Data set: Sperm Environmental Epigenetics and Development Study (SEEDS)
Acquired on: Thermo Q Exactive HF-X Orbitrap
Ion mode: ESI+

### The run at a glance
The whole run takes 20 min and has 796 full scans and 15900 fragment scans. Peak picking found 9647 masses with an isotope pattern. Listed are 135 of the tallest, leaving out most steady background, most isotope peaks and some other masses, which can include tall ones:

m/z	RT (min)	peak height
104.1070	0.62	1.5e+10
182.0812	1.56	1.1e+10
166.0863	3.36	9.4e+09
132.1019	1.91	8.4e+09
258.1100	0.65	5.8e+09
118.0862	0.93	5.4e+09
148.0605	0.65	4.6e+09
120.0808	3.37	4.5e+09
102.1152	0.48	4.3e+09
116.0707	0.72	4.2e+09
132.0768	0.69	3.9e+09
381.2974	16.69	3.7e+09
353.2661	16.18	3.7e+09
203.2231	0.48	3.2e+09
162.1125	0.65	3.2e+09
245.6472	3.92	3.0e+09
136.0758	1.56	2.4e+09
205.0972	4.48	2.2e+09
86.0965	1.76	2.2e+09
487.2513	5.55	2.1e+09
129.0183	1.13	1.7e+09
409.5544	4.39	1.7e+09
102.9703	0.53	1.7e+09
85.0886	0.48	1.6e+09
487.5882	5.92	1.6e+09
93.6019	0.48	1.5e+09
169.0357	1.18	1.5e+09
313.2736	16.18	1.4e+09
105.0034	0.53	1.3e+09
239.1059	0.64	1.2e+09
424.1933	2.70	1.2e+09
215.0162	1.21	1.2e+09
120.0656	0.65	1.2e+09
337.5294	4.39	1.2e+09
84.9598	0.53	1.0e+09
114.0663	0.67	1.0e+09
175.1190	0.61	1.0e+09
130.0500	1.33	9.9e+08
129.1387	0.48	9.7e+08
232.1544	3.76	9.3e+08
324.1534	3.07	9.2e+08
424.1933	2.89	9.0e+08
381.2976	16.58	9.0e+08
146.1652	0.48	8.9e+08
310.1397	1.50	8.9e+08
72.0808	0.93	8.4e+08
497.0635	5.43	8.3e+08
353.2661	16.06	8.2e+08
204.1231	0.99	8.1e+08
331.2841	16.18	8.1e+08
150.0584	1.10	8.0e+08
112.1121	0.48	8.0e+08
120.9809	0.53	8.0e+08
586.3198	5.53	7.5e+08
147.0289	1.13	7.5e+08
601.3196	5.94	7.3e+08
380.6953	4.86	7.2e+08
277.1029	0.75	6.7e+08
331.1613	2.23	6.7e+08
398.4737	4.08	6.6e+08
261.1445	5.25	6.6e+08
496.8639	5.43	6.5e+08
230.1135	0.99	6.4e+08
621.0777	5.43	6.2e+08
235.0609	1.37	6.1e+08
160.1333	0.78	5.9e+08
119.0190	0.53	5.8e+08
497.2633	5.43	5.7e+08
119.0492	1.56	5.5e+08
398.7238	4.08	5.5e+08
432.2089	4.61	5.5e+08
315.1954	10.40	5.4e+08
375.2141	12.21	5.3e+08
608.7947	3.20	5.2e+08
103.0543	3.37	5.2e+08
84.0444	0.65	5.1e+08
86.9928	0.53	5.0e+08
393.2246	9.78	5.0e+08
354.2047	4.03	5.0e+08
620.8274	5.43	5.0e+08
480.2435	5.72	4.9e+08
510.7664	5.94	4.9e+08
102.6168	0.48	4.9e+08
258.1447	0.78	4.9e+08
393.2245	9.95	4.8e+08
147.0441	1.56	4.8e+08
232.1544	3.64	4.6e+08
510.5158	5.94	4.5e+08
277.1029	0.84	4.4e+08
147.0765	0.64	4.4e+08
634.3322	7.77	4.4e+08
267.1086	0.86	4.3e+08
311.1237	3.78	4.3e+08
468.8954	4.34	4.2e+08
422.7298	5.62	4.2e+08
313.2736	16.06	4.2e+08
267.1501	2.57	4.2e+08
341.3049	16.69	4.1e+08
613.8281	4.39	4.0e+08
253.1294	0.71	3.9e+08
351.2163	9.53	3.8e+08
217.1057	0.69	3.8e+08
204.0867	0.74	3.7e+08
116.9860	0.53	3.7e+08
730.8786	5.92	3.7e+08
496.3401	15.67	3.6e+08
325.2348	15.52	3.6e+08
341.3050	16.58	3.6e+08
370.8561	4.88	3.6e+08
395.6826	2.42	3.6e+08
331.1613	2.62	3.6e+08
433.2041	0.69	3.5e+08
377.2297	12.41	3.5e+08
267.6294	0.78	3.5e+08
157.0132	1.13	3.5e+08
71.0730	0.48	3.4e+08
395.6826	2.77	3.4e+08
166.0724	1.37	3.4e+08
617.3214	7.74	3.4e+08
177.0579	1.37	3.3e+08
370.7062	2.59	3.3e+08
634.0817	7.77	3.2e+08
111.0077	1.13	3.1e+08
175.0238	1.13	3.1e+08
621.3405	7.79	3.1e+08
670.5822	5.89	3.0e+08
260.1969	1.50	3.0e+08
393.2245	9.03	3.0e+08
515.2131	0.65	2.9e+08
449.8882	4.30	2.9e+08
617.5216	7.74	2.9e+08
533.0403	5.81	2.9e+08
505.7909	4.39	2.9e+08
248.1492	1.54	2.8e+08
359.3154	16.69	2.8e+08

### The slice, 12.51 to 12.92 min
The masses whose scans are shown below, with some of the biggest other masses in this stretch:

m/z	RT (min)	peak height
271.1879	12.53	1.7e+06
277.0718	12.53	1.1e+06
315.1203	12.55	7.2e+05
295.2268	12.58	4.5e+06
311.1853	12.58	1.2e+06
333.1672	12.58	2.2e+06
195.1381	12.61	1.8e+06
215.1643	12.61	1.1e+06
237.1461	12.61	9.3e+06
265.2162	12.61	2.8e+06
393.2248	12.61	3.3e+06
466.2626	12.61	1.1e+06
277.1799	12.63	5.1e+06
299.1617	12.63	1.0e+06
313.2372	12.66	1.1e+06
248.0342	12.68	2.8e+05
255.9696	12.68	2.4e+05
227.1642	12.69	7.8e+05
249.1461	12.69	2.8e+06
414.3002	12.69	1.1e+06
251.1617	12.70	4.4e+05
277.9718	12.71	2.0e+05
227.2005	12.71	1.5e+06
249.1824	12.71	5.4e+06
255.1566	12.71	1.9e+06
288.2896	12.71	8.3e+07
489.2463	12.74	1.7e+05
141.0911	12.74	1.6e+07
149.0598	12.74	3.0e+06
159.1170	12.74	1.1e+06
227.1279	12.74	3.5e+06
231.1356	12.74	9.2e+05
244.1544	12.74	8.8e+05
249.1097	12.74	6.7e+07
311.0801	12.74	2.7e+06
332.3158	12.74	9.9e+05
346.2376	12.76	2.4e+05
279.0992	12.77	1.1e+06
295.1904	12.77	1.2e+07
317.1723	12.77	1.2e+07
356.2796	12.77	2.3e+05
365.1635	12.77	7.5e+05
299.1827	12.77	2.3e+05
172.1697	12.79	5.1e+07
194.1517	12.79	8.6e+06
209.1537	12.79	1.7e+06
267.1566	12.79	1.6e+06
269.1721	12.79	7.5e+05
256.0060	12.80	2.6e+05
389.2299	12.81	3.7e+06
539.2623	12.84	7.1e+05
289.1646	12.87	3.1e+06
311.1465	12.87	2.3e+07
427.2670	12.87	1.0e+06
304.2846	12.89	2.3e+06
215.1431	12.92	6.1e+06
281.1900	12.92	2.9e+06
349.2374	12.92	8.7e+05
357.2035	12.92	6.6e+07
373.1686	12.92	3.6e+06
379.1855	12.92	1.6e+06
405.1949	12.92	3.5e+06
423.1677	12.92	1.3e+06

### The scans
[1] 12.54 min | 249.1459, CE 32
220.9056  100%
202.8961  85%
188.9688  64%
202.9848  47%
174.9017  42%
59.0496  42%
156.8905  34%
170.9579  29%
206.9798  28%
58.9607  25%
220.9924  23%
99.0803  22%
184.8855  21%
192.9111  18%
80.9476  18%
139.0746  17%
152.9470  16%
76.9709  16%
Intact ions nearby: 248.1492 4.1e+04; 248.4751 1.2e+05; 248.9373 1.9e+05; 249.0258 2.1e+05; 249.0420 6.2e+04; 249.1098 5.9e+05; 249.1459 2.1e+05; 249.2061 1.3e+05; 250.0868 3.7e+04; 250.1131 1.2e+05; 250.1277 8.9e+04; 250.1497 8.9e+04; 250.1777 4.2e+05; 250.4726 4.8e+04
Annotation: Reads as inorganic or metal-containing ion. The spectrum may be mixed.

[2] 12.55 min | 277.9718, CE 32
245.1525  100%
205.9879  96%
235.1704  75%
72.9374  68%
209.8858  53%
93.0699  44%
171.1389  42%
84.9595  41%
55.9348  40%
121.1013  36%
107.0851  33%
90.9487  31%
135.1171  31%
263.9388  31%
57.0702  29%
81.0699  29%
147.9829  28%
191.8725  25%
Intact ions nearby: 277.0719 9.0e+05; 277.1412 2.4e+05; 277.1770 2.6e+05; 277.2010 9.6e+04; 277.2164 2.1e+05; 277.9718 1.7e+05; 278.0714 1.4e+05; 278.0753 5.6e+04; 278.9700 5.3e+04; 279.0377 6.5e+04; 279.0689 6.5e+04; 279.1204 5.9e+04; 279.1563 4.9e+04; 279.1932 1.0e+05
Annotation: Small ions: 57.0702 C4H9+. The spectrum may be mixed.

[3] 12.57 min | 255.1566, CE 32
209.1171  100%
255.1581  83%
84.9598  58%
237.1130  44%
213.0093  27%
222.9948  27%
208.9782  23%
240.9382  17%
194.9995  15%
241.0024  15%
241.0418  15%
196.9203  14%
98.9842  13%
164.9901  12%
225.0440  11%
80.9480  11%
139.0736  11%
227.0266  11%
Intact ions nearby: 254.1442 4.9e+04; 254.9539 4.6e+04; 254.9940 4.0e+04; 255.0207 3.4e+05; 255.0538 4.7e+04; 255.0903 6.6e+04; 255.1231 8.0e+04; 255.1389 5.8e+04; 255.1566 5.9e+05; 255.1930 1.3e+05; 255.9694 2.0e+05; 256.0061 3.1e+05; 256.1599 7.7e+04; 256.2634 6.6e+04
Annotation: Best ion formula, uncertain: C12H24NaO4+. This spectrum alone may not be enough to confirm it. Much of the strong signal is not assigned to this ion. The spectrum may be mixed.

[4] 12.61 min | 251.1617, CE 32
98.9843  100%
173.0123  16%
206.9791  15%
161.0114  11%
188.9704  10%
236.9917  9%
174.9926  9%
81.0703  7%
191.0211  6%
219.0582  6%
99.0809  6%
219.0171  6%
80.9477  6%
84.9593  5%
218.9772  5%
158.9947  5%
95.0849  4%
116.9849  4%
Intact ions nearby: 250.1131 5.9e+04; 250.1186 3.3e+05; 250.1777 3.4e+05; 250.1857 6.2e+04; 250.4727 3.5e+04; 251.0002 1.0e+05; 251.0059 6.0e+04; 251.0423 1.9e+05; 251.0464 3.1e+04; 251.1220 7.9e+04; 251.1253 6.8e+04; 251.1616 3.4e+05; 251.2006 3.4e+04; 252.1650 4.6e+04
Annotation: Small ions: 99.0809 C6H11O+, 81.0703 C6H9+. The spectrum may be mixed.

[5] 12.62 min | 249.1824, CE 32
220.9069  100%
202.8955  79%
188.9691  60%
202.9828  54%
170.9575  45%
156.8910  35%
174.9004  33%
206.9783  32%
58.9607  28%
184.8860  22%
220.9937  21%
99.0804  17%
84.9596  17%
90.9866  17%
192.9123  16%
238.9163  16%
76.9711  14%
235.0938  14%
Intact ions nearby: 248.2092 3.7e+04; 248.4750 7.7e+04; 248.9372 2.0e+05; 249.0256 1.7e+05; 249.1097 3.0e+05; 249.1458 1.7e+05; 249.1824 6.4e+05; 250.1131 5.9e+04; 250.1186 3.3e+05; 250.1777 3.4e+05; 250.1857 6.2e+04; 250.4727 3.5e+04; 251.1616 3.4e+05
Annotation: Reads as inorganic or metal-containing ion. The spectrum may be mixed.

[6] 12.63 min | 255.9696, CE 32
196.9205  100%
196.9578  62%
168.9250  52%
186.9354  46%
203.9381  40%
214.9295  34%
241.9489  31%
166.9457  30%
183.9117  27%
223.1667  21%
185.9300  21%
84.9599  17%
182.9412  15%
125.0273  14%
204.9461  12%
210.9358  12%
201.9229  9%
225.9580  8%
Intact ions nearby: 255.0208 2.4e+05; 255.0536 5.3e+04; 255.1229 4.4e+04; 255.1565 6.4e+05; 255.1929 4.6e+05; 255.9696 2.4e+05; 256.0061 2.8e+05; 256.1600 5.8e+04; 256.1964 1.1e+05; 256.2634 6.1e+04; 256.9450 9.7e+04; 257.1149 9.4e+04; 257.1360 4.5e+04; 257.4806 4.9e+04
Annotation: Reads as inorganic or metal-containing ion. The spectrum may be mixed.

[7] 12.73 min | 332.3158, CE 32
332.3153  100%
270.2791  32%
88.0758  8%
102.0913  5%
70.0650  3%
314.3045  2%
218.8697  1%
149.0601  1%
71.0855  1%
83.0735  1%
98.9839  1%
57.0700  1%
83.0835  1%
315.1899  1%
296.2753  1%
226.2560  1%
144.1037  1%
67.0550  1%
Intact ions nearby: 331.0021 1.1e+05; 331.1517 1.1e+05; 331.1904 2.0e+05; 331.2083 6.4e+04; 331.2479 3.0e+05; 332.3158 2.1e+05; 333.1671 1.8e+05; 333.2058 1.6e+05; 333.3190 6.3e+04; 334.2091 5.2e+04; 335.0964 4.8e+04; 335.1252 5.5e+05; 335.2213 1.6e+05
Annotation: C19H42NO3+; most likely C19H41NO3 as [M+H]+. No structure assigned. Class: Organonitrogen compounds.
Peaks:
- 332.3153 = C19H42NO3+ precursor
- 314.3045 = C19H40NO2+ (H2O lost)
- 270.2791 = C17H36NO+ (C2H6O2 lost)
- 102.0913 = C5H12NO+
- 88.0758 = C4H10NO+
- 71.0855 = C5H11+
- 70.0650 = C4H8N+
Candidates for C19H41NO3 [M+H]+, with the chance of each:
- CCCCCCCCCCCCCN(CCO)CCOCCO (in silico) 0.20
- not listed 0.80

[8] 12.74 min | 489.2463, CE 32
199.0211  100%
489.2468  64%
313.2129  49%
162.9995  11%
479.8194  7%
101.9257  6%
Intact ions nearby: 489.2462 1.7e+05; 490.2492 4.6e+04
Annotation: Composition C25H38NaO8+; not identified further.
Peaks:
- 489.2468 = C25H38NaO8+ precursor
- 313.2129 = C19H30NaO2+
- 199.0211 = C6H8NaO6+
- 162.9995 = C6H4NaO4+
Candidates for C25H38O8 [M+Na]+, with the chance of each:
- Androsterone glucuronide, CC12CCC3C(CCC4CC(OC5OC(C(=O)O)C(O)C(O)C5O)CCC43C)C1CCC2=O 0.16
- not listed 0.84

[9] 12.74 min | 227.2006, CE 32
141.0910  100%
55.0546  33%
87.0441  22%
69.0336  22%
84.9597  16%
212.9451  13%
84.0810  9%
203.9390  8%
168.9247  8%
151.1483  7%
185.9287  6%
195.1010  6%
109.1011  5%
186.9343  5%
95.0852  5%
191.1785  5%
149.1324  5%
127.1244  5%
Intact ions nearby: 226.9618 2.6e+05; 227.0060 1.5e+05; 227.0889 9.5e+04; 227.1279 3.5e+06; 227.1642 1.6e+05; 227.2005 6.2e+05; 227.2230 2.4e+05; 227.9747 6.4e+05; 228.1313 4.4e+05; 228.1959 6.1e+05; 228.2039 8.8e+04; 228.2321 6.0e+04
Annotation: C14H27O2+; most likely C14H26O2 as [M+H]+. No structure assigned.
Peaks:
- 151.1483 = C11H19+ (C3H8O2 lost)
- 149.1324 = C11H17+
- 141.0910 = C8H13O2+ (C6H14 lost)
- 109.1011 = C8H13+
- 95.0852 = C7H11+
- 87.0441 = C4H7O2+
- 69.0336 = C4H5O+
- 55.0546 = C4H7+

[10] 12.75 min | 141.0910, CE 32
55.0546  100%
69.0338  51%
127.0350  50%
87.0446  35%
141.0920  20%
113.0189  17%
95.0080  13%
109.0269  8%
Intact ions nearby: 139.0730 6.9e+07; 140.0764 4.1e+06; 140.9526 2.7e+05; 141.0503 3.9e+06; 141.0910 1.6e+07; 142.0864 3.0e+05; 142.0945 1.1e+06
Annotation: Composition C8H13O2+; not identified further.
Peaks:
- 141.0920 = C8H13O2+ precursor
- 87.0446 = C4H7O2+ (C4H6 lost)
- 69.0338 = C4H5O+ (C4H8O lost)
- 55.0546 = C4H7+ (C4H6O2 lost)

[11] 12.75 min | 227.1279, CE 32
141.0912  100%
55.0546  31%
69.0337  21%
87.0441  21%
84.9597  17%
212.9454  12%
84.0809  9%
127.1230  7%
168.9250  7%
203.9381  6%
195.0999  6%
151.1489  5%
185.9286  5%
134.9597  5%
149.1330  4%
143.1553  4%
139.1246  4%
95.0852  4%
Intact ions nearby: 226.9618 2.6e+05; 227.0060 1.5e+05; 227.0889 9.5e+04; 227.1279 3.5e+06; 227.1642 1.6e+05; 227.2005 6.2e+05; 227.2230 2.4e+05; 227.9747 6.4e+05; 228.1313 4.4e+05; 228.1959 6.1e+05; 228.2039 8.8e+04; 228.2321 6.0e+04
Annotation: C12H19O4+; most likely C12H18O4 as [M+H]+. No structure assigned.
Peaks:
- 149.1330 = C11H17+ (CH2O4 lost)
- 141.0912 = C8H13O2+ (C4H6O2 lost)
- 95.0852 = C7H11+
- 87.0441 = C4H7O2+
- 69.0337 = C4H5O+
- 55.0546 = C4H7+
Candidates for C12H18O4 [M+H]+, with the chance of each:
- 1,3-Butyleneglycol dimethacrylate, C=C(C)C(=O)OCCC(C)OC(=O)C(=C)C 0.34
- Butane-1,4-diyl bis(2-methylprop-2-enoate), C=C(C)C(=O)OCCCCOC(=O)C(=C)C 0.27
- 4-but-3-enoyloxybutyl but-3-enoate, C=CCC(=O)OCCCCOC(=O)CC=C 0.06
- [3-[(E)-but-2-enoyl]oxy-2-methylpropyl] (E)-but-2-enoate, CC=CC(=O)OCC(C)COC(=O)C=CC 0.05
- not listed 0.28

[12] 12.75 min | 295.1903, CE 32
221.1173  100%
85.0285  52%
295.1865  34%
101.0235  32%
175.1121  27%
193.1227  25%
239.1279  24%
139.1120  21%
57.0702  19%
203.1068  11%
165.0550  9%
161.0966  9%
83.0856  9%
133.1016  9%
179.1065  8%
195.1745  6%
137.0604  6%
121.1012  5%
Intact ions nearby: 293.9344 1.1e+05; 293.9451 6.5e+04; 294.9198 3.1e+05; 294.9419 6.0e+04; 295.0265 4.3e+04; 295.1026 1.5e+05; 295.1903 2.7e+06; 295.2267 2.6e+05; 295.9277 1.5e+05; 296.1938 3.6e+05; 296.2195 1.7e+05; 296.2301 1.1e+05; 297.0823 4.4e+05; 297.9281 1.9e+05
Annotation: C17H27O4+; most likely C17H26O4 as [M+H]+. No structure assigned.
Peaks:
- 239.1279 = C13H19O4+ (C4H8 lost)
- 221.1173 = C13H17O3+ (C4H10O lost)
- 195.1745 = C13H23O+
- 193.1227 = C12H17O2+
- 179.1065 = C11H15O2+
- 175.1121 = C12H15O+
- 165.0550 = C9H9O3+
- 161.0966 = C11H13O+
- 139.1120 = C9H15O+
- 137.0604 = C8H9O2+
- 133.1016 = C10H13+
- 121.1012 = C9H13+
- 101.0235 = C4H5O3+
- 85.0285 = C4H5O2+
- 83.0856 = C6H11+
- 57.0702 = C4H9+

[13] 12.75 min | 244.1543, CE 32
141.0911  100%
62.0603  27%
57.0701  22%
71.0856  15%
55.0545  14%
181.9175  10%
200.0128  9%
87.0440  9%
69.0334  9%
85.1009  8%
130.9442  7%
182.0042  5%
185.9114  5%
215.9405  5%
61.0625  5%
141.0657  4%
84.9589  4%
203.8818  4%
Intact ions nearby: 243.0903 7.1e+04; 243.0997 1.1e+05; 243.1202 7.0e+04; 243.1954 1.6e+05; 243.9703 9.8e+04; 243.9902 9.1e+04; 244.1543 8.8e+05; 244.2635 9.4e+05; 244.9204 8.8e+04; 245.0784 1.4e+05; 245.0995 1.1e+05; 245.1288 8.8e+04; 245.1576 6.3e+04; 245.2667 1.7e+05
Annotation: Comes out with scan 11, and the two masses fit one molecule, C12H18O4, as [M+H]+ there and [M+NH4]+ here. So this ion is probably C12H22NO4+.
Peaks:
- 141.0911 = C8H13O2+
- 87.0440 = C4H7O2+
- 85.1009 = C6H13+
- 71.0856 = C5H11+
- 69.0334 = C4H5O+
- 57.0701 = C4H9+
- 55.0545 = C4H7+

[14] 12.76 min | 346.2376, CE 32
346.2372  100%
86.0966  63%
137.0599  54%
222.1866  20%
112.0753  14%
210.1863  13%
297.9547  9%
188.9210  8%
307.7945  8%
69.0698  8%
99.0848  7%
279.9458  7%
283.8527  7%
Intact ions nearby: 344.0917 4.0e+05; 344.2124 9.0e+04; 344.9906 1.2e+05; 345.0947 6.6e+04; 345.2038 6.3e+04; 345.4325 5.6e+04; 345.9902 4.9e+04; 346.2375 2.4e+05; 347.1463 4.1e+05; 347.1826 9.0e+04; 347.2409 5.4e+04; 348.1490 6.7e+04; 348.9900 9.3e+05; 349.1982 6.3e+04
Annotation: Composition C21H32NO3+; not identified further.
Peaks:
- 346.2372 = C21H32NO3+ precursor
- 210.1863 = C13H24NO+
- 137.0599 = C8H9O2+
- 112.0753 = C6H10NO+
- 86.0966 = C5H12N+
- 69.0698 = C5H9+

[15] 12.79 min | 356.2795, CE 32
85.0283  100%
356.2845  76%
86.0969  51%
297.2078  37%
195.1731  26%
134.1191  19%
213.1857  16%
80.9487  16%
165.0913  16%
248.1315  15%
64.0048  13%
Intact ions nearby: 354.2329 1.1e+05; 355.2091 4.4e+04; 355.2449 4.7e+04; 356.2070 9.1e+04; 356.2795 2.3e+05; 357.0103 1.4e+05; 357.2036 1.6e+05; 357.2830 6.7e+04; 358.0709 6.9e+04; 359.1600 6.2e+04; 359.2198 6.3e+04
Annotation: Likely the lipid CAR 13:1 (C20H37NO4, [M+H]+). The spectrum may be mixed.
Peaks:
- 213.1857 = C13H25O2+
- 165.0913 = C10H13O2+
- 86.0969 = C5H12N+
- 85.0283 = C4H5O2+

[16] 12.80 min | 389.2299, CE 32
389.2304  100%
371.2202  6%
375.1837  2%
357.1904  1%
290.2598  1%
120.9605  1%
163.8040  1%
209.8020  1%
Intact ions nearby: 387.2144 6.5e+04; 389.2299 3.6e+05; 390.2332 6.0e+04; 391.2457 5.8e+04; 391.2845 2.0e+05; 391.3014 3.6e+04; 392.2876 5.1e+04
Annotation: C21H34NaO5+; most likely C21H34O5 as [M+Na]+. No structure assigned.
Peaks:
- 389.2304 = C21H34NaO5+ precursor
- 371.2202 = C21H32NaO4+ (H2O lost)
Candidates for C21H34O5 [M+Na]+, with the chance of each:
- Arbaprostil, CCCCCC(C)(O)C=CC1C(O)CC(=O)C1CC=CCCCC(=O)O 0.30
- not listed 0.70

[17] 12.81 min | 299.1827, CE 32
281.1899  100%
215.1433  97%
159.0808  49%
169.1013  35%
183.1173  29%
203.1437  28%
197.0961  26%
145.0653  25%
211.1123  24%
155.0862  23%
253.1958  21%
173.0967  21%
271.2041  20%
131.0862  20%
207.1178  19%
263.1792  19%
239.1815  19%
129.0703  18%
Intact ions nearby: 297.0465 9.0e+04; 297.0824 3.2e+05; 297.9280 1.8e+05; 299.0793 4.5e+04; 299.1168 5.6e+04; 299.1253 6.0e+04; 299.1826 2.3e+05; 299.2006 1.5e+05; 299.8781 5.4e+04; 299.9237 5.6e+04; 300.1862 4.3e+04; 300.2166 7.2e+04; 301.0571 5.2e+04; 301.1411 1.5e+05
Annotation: Best ion formula, uncertain: C20H25O2+. What was isolated is the M+2 isotope of that ion. The spectrum may be mixed.

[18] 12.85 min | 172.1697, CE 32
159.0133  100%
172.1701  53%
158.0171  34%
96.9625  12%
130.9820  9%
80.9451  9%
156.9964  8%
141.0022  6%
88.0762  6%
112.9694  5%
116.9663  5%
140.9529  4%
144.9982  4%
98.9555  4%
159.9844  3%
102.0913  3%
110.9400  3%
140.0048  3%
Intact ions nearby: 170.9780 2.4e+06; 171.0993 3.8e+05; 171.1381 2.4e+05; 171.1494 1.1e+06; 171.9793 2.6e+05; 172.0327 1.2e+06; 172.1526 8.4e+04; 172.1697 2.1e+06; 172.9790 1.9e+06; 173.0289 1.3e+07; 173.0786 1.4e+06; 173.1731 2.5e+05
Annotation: Composition C10H22NO+; not identified further. This scan alone may not settle the call. Much of the strong signal is not assigned to this ion.

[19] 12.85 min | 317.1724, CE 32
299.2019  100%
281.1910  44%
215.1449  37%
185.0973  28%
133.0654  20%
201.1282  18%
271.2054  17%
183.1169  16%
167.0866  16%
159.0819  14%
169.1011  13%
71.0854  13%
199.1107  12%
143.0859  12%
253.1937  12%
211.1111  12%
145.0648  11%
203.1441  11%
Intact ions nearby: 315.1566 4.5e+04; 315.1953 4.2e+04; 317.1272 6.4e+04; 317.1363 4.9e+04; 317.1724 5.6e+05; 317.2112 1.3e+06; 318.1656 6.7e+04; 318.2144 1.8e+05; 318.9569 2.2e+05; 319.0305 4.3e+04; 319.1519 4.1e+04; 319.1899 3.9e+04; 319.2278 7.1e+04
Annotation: Elutes with scan 12, and the two masses fit one molecule, C17H26O4, as [M+H]+ there and [M+Na]+ here. That would make the ion C17H26NaO4+.

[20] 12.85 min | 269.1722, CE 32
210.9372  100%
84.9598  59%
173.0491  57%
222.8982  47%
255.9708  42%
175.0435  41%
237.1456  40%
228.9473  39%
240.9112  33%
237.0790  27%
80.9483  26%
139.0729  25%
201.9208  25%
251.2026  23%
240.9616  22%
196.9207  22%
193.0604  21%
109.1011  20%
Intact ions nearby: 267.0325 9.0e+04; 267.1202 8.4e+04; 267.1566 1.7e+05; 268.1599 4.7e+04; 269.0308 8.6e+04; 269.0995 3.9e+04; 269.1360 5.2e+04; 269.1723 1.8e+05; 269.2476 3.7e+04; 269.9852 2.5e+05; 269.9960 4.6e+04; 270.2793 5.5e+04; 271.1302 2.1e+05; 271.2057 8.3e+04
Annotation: Mass differences fit CH4O to 237.1456. The spectrum may be mixed.

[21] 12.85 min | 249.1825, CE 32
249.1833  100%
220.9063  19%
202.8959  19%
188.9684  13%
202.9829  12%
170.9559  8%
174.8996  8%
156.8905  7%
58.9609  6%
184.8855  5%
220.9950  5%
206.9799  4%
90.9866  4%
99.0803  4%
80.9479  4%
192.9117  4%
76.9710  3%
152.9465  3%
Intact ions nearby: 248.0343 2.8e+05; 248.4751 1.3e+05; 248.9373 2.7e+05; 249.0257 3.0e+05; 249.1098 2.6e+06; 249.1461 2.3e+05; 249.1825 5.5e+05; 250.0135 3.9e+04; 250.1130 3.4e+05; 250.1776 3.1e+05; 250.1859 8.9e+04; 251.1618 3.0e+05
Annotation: Appears at about the same time as scan 9, and together they fit one molecule, C14H26O2, as [M+H]+ there and [M+Na]+ here. Without that clue: Reads as inorganic or metal-containing ion. The spectrum may be mixed.

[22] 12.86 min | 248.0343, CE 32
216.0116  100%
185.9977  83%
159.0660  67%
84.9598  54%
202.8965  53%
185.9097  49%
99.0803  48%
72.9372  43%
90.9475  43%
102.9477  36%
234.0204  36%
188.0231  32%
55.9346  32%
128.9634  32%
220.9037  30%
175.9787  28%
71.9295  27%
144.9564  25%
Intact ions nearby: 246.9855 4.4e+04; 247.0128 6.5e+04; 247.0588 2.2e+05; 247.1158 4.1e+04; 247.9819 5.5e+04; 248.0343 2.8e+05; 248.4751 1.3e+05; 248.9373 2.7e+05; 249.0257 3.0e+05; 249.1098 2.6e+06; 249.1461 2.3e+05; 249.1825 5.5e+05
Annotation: Reads as inorganic or metal-containing ion.

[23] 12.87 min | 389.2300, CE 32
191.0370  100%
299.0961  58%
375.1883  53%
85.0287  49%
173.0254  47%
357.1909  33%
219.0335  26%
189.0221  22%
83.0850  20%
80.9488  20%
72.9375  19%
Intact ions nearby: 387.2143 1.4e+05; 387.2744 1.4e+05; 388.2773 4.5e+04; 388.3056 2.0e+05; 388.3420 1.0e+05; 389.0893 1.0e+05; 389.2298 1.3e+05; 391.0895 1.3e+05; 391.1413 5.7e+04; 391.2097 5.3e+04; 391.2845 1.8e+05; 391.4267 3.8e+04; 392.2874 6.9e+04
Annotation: Small ions: 85.0287 C4H5O2+, 83.0850 C6H11+.

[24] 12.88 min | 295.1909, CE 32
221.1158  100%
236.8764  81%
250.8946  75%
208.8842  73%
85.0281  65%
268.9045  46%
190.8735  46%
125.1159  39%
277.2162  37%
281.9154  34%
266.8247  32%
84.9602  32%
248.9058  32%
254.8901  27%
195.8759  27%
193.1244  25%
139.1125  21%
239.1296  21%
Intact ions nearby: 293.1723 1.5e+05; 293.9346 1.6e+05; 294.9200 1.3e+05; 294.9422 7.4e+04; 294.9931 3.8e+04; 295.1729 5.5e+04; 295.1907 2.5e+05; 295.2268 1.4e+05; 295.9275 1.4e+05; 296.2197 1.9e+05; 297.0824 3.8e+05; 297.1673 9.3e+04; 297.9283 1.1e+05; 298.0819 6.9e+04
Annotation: Composition C17H27O4+; not identified further. This scan alone may not settle the call. Much of the strong signal is not assigned to this ion. The spectrum may be mixed.

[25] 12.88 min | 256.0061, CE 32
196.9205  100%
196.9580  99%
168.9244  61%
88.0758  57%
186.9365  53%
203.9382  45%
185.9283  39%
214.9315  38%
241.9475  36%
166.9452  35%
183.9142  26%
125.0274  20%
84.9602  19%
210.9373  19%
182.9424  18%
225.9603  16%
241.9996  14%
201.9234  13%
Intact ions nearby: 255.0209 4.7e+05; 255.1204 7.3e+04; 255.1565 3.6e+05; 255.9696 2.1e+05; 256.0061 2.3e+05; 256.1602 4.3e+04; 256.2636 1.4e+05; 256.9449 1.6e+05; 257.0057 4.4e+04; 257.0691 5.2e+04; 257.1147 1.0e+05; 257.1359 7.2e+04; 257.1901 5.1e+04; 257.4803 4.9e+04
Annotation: Reads as inorganic or metal-containing ion. The spectrum may be mixed.

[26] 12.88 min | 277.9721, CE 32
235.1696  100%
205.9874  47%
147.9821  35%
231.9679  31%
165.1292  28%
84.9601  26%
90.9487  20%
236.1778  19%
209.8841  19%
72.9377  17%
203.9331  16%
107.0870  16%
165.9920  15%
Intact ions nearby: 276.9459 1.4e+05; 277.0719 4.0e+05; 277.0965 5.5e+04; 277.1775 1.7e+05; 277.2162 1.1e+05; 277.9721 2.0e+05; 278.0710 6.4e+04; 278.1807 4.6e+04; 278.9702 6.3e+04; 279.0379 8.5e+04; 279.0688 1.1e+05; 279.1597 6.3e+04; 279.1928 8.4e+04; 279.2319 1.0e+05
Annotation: Reads as inorganic or metal-containing ion.

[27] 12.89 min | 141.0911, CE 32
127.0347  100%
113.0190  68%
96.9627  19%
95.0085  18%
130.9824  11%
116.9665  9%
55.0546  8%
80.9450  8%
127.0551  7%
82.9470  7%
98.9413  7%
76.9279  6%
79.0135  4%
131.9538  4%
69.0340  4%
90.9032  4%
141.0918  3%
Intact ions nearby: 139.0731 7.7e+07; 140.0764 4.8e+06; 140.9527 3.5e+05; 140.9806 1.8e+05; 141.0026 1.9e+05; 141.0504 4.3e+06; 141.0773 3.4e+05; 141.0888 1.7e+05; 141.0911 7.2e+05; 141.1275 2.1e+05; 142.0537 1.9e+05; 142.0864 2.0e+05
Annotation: Composition C8H13O2+; not identified further. This scan alone may not settle the call. Much of the strong signal is not assigned to this ion. The spectrum may be mixed.

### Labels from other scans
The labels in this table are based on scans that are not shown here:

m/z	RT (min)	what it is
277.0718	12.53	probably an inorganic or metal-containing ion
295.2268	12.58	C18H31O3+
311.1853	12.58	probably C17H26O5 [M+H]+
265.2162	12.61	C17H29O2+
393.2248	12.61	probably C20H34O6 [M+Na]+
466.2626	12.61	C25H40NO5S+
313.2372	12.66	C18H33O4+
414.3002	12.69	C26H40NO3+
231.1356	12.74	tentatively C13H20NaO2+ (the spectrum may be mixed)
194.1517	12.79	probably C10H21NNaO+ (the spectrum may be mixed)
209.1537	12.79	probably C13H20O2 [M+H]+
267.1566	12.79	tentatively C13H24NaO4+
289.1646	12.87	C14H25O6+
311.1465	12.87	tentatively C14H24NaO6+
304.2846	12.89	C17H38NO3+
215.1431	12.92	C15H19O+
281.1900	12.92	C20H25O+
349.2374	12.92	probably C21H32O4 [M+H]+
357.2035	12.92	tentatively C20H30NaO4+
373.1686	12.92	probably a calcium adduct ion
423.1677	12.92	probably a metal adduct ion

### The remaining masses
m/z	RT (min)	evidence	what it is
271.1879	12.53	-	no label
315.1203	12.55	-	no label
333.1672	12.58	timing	probably [M+Na]+ of the molecule that gives 311.1853 (C17H26O5)
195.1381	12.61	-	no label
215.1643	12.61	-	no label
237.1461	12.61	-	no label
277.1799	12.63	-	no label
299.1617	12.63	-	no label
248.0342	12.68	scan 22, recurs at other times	probably an inorganic or metal-containing ion (perhaps background, or a peak's tail)
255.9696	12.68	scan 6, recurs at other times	probably an inorganic or metal-containing ion (perhaps background, or a peak's tail)
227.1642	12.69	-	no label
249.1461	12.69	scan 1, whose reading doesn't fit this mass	no label
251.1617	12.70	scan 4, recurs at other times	no label (perhaps background, or a peak's tail)
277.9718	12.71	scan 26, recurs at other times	probably an inorganic or metal-containing ion (perhaps background, or a peak's tail)
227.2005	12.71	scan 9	probably C14H26O2 [M+H]+
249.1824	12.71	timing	probably [M+Na]+ of the molecule that gives 227.2005 (C14H26O2)
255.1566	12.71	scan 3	tentatively C12H24NaO4+ (the spectrum may be mixed)
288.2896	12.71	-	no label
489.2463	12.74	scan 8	C25H38NaO8+
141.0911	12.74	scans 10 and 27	C8H13O2+
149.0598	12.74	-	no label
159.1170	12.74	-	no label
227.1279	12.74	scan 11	probably C12H18O4 [M+H]+
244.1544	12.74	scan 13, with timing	probably [M+NH4]+ of the molecule that gives 227.1279 (C12H18O4)
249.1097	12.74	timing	probably [M+Na]+ of the molecule that gives 227.1279 (C12H18O4)
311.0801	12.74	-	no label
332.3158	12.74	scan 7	probably C19H41NO3 [M+H]+
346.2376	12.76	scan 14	C21H32NO3+
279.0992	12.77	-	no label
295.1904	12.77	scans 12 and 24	probably C17H26O4 [M+H]+
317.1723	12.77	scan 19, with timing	probably [M+Na]+ of the molecule that gives 295.1904 (C17H26O4)
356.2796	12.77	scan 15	likely CAR 13:1, C20H37NO4 [M+H]+ (the spectrum may be mixed)
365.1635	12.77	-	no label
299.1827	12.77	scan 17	perhaps an isotope peak of C20H25O2+
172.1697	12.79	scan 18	probably C10H22NO+ (the spectrum may be mixed)
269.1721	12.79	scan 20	no label
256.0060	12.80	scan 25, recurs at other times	probably an inorganic or metal-containing ion (perhaps background, or a peak's tail)
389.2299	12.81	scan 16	probably C21H34O5 [M+Na]+
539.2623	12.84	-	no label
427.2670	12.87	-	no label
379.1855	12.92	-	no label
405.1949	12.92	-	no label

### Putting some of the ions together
- At 12.58 min, 2 masses probably come from one molecule, C17H26O5: 311.1853 [M+H]+ and 333.1672 [M+Na]+.
- At 12.71 min, 2 masses probably come from one molecule, C14H26O2: 227.2005 [M+H]+ and 249.1824 [M+Na]+.
- At 12.74 min, 3 masses probably come from one molecule, C12H18O4: 227.1279 [M+H]+, 249.1097 [M+Na]+ and 244.1544 [M+NH4]+.
- At 12.77 min, 2 masses probably come from one molecule, C17H26O4: 295.1904 [M+H]+ and 317.1723 [M+Na]+.